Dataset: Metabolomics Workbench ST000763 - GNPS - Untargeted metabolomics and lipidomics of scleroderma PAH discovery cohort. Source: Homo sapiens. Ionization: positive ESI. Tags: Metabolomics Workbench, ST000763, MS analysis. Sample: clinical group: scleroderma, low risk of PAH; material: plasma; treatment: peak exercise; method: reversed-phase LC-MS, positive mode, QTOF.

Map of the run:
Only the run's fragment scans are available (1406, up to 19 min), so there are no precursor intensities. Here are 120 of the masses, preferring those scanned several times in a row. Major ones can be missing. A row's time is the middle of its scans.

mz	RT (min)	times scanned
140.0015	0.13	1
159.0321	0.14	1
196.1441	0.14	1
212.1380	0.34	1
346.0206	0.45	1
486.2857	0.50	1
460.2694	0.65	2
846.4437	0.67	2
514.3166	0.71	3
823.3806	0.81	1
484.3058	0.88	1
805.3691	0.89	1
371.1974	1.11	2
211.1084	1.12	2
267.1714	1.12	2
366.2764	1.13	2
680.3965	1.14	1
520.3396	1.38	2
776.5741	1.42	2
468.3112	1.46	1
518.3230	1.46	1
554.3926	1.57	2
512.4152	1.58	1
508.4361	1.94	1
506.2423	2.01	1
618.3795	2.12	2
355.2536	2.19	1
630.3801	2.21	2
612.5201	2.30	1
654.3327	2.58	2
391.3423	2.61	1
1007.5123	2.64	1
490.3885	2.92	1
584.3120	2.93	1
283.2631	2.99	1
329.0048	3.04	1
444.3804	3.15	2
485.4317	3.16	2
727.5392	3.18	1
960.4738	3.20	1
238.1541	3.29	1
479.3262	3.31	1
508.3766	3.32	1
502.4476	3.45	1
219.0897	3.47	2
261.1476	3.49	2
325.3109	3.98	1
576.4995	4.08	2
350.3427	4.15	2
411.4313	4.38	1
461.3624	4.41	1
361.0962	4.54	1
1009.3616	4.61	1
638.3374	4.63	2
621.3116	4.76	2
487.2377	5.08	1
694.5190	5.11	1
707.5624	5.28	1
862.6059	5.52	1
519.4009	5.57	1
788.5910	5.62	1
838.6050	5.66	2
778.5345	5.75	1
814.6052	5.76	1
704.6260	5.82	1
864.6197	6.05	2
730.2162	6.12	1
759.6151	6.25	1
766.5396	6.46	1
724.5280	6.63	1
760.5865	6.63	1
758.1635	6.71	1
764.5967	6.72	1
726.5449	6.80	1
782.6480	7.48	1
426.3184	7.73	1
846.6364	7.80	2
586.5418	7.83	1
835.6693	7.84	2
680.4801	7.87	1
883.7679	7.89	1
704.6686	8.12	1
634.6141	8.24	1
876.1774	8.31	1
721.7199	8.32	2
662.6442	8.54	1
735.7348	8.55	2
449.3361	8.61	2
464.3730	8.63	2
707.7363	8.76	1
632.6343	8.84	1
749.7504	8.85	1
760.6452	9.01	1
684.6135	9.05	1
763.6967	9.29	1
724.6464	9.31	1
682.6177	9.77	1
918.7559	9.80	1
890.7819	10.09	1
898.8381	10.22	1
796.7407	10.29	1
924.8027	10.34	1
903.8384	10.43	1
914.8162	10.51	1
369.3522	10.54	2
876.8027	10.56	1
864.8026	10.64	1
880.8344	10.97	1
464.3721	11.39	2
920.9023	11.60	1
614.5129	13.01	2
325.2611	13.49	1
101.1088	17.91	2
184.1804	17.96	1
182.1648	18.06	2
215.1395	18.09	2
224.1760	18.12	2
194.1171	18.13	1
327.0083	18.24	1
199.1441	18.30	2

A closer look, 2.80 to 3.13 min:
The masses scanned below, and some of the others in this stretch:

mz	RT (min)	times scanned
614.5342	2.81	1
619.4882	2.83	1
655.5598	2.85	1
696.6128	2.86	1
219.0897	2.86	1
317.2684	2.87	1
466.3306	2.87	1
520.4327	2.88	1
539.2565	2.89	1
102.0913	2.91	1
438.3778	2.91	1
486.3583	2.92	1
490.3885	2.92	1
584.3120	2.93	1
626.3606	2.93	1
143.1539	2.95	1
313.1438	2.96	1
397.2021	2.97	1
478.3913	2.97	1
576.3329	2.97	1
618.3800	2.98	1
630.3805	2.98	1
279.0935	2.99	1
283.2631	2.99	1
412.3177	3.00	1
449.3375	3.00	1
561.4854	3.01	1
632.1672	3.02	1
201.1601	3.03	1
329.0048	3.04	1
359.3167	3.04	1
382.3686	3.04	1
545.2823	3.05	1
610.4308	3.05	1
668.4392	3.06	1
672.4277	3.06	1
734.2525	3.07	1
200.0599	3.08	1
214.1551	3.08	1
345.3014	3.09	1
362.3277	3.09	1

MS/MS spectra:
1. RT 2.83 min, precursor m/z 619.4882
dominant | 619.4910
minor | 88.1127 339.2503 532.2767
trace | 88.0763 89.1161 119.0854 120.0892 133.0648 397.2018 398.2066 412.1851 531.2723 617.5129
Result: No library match. Formula: undetermined. By mass alone: 119.0854 C9H11+, 88.1127 C5H14N+, 88.0763 C4H10NO+.

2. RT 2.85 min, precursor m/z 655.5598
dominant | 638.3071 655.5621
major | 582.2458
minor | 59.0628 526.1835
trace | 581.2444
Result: Tentative composition C38H75N2O6+. This ion alone may not settle the call. Some main peaks are unassigned, so the spectrum may be mixed.

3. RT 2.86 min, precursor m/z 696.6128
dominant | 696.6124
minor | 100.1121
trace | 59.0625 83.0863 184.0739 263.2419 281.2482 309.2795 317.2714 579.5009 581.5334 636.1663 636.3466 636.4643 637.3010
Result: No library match. Candidate ion formulas, none certain: C42H82NO6+ 0.55. Under C42H82NO6+: assigned ions: 581.5334 C40H69O2+, 579.5009 C36H67O5+, 309.2795 C20H37O2+, 281.2482 C18H33O2+, 83.0863 C6H11+.

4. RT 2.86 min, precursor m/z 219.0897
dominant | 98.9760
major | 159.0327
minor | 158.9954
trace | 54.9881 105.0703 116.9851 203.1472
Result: Reads as metal adduct ion. (p = 0.71)

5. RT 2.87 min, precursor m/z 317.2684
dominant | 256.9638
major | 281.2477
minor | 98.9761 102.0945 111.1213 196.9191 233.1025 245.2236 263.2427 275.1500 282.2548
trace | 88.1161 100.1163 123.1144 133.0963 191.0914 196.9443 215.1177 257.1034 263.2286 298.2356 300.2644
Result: C18H37O4+; most likely C18H36O4 as [M+H]+. No structure assigned.

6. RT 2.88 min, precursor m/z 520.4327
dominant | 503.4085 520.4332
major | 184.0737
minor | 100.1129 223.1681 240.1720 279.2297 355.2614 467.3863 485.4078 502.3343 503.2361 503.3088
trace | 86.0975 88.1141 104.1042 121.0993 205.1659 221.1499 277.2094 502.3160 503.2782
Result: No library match. Formula: undetermined. Precursor loses NH3 to 503.4085. By mass alone: 100.1129 C6H14N+.

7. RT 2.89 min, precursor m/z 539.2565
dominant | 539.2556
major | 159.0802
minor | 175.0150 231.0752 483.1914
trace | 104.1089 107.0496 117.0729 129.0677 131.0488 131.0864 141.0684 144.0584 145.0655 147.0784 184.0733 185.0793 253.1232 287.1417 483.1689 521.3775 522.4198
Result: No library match. Formula: undetermined. By mass alone: 131.0864 C10H11+, 107.0496 C7H7O+.

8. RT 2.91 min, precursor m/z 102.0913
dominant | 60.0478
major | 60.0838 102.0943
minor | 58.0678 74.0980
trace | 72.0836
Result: Tentative composition C5H12NO+.

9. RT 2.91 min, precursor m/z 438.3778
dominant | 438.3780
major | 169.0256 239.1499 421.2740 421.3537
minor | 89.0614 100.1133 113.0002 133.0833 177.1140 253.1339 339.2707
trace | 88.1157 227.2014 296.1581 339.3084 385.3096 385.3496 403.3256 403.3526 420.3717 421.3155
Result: Tentative composition C23H52NO6+.

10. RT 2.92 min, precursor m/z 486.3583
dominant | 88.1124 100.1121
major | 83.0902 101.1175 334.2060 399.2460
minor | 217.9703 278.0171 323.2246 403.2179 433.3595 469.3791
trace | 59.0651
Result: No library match. Formula: undetermined. By mass alone: 100.1121 C6H14N+, 88.1124 C5H14N+.

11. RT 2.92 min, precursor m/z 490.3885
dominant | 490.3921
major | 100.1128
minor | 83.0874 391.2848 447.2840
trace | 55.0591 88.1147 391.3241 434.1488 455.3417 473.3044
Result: Tentative composition C30H52NO4+. A better scan would help confirm this. (p = 0.87).
Annotated peaks: 100.1128 C6H14N+; 391.2848 C24H39O4+ (C6H13N lost); 490.3921 C30H52NO4+ precursor

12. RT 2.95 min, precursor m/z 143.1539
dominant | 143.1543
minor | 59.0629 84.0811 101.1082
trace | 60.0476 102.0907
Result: C8H19N2+; most likely C8H18N2 as [M+H]+. No structure assigned. (p = 0.87). Class: Organonitrogen compounds.
Annotated peaks: 84.0811 C5H10N+ (C3H9N lost); 101.1082 C5H13N2+ (C3H6 lost); 143.1543 C8H19N2+ precursor
Ranked candidates for C8H18N2 [M+H]+: 6% N,N'-di(propan-2-yl)ethene-1,2-diamine, CC(C)NC=CNC(C)C; 6% N,N'-di(propan-2-yl)ethanimidamide, CC(=NC(C)C)NC(C)C; 88% other

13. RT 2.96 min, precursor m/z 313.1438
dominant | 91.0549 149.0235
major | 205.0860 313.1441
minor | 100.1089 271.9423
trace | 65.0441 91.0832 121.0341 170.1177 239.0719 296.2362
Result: [M+H]+ of C19H20O4; probably Benzyl butyl phthalate, CCCCOC(=O)c1ccccc1C(=O)OCc1ccccc1 or a near isomer. (p = 0.81). Class: Benzene and substituted derivatives.
Annotated peaks: 91.0549 C7H7+; 149.0235 C8H5O3+; 205.0860 C12H13O3+; 313.1441 C19H21O4+ precursor
Ranked candidates for C19H20O4 [M+H]+: 45% Benzyl butyl phthalate, CCCCOC(=O)c1ccccc1C(=O)OCc1ccccc1; 55% other

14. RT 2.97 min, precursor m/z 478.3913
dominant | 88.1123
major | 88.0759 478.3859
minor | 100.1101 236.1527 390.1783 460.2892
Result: Tentative composition C29H52NO4+. (p = 0.87).
Annotated peaks: 88.0759 C4H10NO+; 88.1123 C5H14N+; 478.3859 C29H52NO4+ precursor

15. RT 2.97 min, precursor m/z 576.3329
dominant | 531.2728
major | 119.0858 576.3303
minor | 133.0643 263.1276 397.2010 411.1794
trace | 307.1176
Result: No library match. Candidate ion formulas, none certain: C35H46NO6+ 0.29. Precursor loses C2H7N to 531.2728. By mass alone: 119.0858 C9H11+.

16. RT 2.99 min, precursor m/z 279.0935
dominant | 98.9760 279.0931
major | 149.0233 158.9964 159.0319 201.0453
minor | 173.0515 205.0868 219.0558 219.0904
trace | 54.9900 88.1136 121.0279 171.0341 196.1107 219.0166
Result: Composition C18H16OP+; not identified further. Some main peaks are unassigned, so the spectrum may be mixed.

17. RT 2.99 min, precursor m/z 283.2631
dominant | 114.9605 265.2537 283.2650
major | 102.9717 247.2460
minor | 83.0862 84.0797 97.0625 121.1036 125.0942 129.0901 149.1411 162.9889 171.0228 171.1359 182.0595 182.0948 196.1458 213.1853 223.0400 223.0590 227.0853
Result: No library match. Formula: undetermined. Precursor loses H2O to 265.2537. By mass alone: 83.0862 C6H11+.

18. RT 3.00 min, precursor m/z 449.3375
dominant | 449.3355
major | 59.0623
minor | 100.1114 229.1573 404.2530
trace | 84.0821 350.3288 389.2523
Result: Tentative composition C26H45N2O4+. This ion alone may not settle the call.

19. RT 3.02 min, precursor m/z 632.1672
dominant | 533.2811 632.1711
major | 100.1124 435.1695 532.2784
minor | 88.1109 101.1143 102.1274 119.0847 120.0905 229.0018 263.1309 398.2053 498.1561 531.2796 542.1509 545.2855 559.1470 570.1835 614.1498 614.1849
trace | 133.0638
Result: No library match. Formula: undetermined. By mass alone: 102.1274 C6H16N+, 100.1124 C6H14N+.

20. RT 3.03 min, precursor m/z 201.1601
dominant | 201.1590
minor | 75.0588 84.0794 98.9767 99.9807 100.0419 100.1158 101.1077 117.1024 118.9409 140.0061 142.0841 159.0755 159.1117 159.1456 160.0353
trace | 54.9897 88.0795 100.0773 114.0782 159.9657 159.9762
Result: Tentative composition C10H21N2O2+.

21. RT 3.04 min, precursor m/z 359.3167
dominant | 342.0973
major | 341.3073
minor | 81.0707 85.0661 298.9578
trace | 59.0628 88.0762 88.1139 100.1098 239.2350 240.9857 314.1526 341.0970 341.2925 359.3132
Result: Composition C21H43O4+; not identified further. A better scan would help confirm this.

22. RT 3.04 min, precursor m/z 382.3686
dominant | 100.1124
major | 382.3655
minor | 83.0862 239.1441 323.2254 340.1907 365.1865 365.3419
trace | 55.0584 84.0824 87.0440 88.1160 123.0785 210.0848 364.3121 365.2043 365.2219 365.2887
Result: Tentative composition C24H48NO2+. A better scan would help confirm this. (p = 0.73).
Annotated peaks: 83.0862 C6H11+; 100.1124 C6H14N+; 365.3419 C24H45O2+ (NH3 lost); 382.3655 C24H48NO2+ precursor

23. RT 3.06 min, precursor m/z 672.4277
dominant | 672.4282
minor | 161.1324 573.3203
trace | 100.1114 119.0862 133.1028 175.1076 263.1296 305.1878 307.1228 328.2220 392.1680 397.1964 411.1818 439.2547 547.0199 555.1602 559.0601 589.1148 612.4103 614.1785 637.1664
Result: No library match. Formula: undetermined. By mass alone: 161.1324 C12H17+, 119.0862 C9H11+, 100.1114 C6H14N+.

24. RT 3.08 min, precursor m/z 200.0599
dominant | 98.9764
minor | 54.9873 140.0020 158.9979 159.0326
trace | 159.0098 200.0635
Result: Likely calcium adduct ion: CaC7H14NO3+. (p = 0.58)

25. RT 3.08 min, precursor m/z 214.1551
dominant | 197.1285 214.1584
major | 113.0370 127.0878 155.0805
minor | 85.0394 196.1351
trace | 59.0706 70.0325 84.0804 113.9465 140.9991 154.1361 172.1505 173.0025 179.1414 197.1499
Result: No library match. Formula: undetermined. Precursor loses NH3 to 197.1285, C3H9N to 155.0805. By mass alone: 127.0878 C6H11N2O+, 85.0394 C3H5N2O+.

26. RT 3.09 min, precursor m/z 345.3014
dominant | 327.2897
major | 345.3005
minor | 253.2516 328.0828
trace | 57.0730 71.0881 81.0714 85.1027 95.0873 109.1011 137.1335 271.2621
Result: Tentatively the lipid MG 17:0 (C20H40O4, [M+H]+). (p = 0.62).
Annotated peaks: 253.2516 C17H33O+ (C3H8O3 lost); 271.2621 C17H35O2+ (C3H6O2 lost); 327.2897 C20H39O3+ (H2O lost); 345.3005 C20H41O4+ precursor

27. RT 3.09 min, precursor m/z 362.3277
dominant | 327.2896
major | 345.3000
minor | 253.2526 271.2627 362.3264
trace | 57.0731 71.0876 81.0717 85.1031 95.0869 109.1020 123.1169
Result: Comes out with scan 26, and the two masses fit one molecule, C20H40O4, as [M+H]+ there and [M+NH4]+ here. Likely the lipid MG 17:0 (C20H40O4, [M+NH4]+). (p = 0.83).
Annotated peaks: 253.2526 C17H33O+; 271.2627 C17H35O2+ (C3H9NO2 lost); 327.2896 C20H39O3+ (H2O + NH3 lost); 345.3000 C20H41O4+ (NH3 lost); 362.3264 C20H44NO4+ precursor

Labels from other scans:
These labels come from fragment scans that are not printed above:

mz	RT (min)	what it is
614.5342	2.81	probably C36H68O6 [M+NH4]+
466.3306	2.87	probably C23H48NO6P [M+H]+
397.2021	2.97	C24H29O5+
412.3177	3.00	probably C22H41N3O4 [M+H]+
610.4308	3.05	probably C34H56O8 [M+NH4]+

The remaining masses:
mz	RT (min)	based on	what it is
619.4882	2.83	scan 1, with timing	probably [M+Na]+ of the molecule that gives 614.5342 (C36H68O6)
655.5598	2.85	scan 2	tentatively C38H75N2O6+ (the spectrum may be mixed)
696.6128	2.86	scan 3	unlabelled
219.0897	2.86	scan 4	probably a metal adduct ion
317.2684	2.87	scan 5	probably C18H36O4 [M+H]+
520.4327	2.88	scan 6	unlabelled
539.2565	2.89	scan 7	unlabelled
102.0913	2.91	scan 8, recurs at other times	tentatively C5H12NO+ (perhaps background, or a peak's tail)
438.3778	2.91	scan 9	tentatively C23H52NO6+
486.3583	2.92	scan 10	unlabelled
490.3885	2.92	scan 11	tentatively C30H52NO4+
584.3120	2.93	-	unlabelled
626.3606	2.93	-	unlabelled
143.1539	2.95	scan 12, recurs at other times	probably C8H18N2 [M+H]+ (perhaps background, or a peak's tail)
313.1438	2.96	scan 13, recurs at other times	likely Benzyl butyl phthalate or an isomer, C19H20O4 [M+H]+, usually a lab contaminant (perhaps background, or a peak's tail)
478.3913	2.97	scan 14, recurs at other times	tentatively C29H52NO4+ (perhaps background, or a peak's tail)
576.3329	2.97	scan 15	unlabelled
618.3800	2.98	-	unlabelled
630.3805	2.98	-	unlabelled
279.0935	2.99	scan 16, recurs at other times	probably C18H16OP+ (the spectrum may be mixed) (perhaps background, or a peak's tail)
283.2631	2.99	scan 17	unlabelled
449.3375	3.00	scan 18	tentatively C26H45N2O4+
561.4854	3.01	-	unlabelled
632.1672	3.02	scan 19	unlabelled
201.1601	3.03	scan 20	tentatively C10H21N2O2+
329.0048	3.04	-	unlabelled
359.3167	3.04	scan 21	probably C21H43O4+
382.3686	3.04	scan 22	tentatively C24H48NO2+
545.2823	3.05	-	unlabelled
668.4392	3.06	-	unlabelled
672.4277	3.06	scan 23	unlabelled
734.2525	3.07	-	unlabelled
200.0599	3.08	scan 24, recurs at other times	probably a calcium adduct ion (perhaps background, or a peak's tail)
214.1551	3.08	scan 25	unlabelled
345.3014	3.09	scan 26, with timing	probably [M+H]+ of the molecule that gives 362.3277 (likely MG 17:0)
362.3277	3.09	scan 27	likely MG 17:0, C20H40O4 [M+NH4]+

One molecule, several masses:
- At 2.81 min, 2 masses probably come from one molecule, C36H68O6: 614.5342 [M+NH4]+ and 619.4882 [M+Na]+.
- At 3.09 min, 2 masses probably come from one molecule, likely MG 17:0 (C20H40O4): 362.3277 [M+NH4]+ and 345.3014 [M+H]+.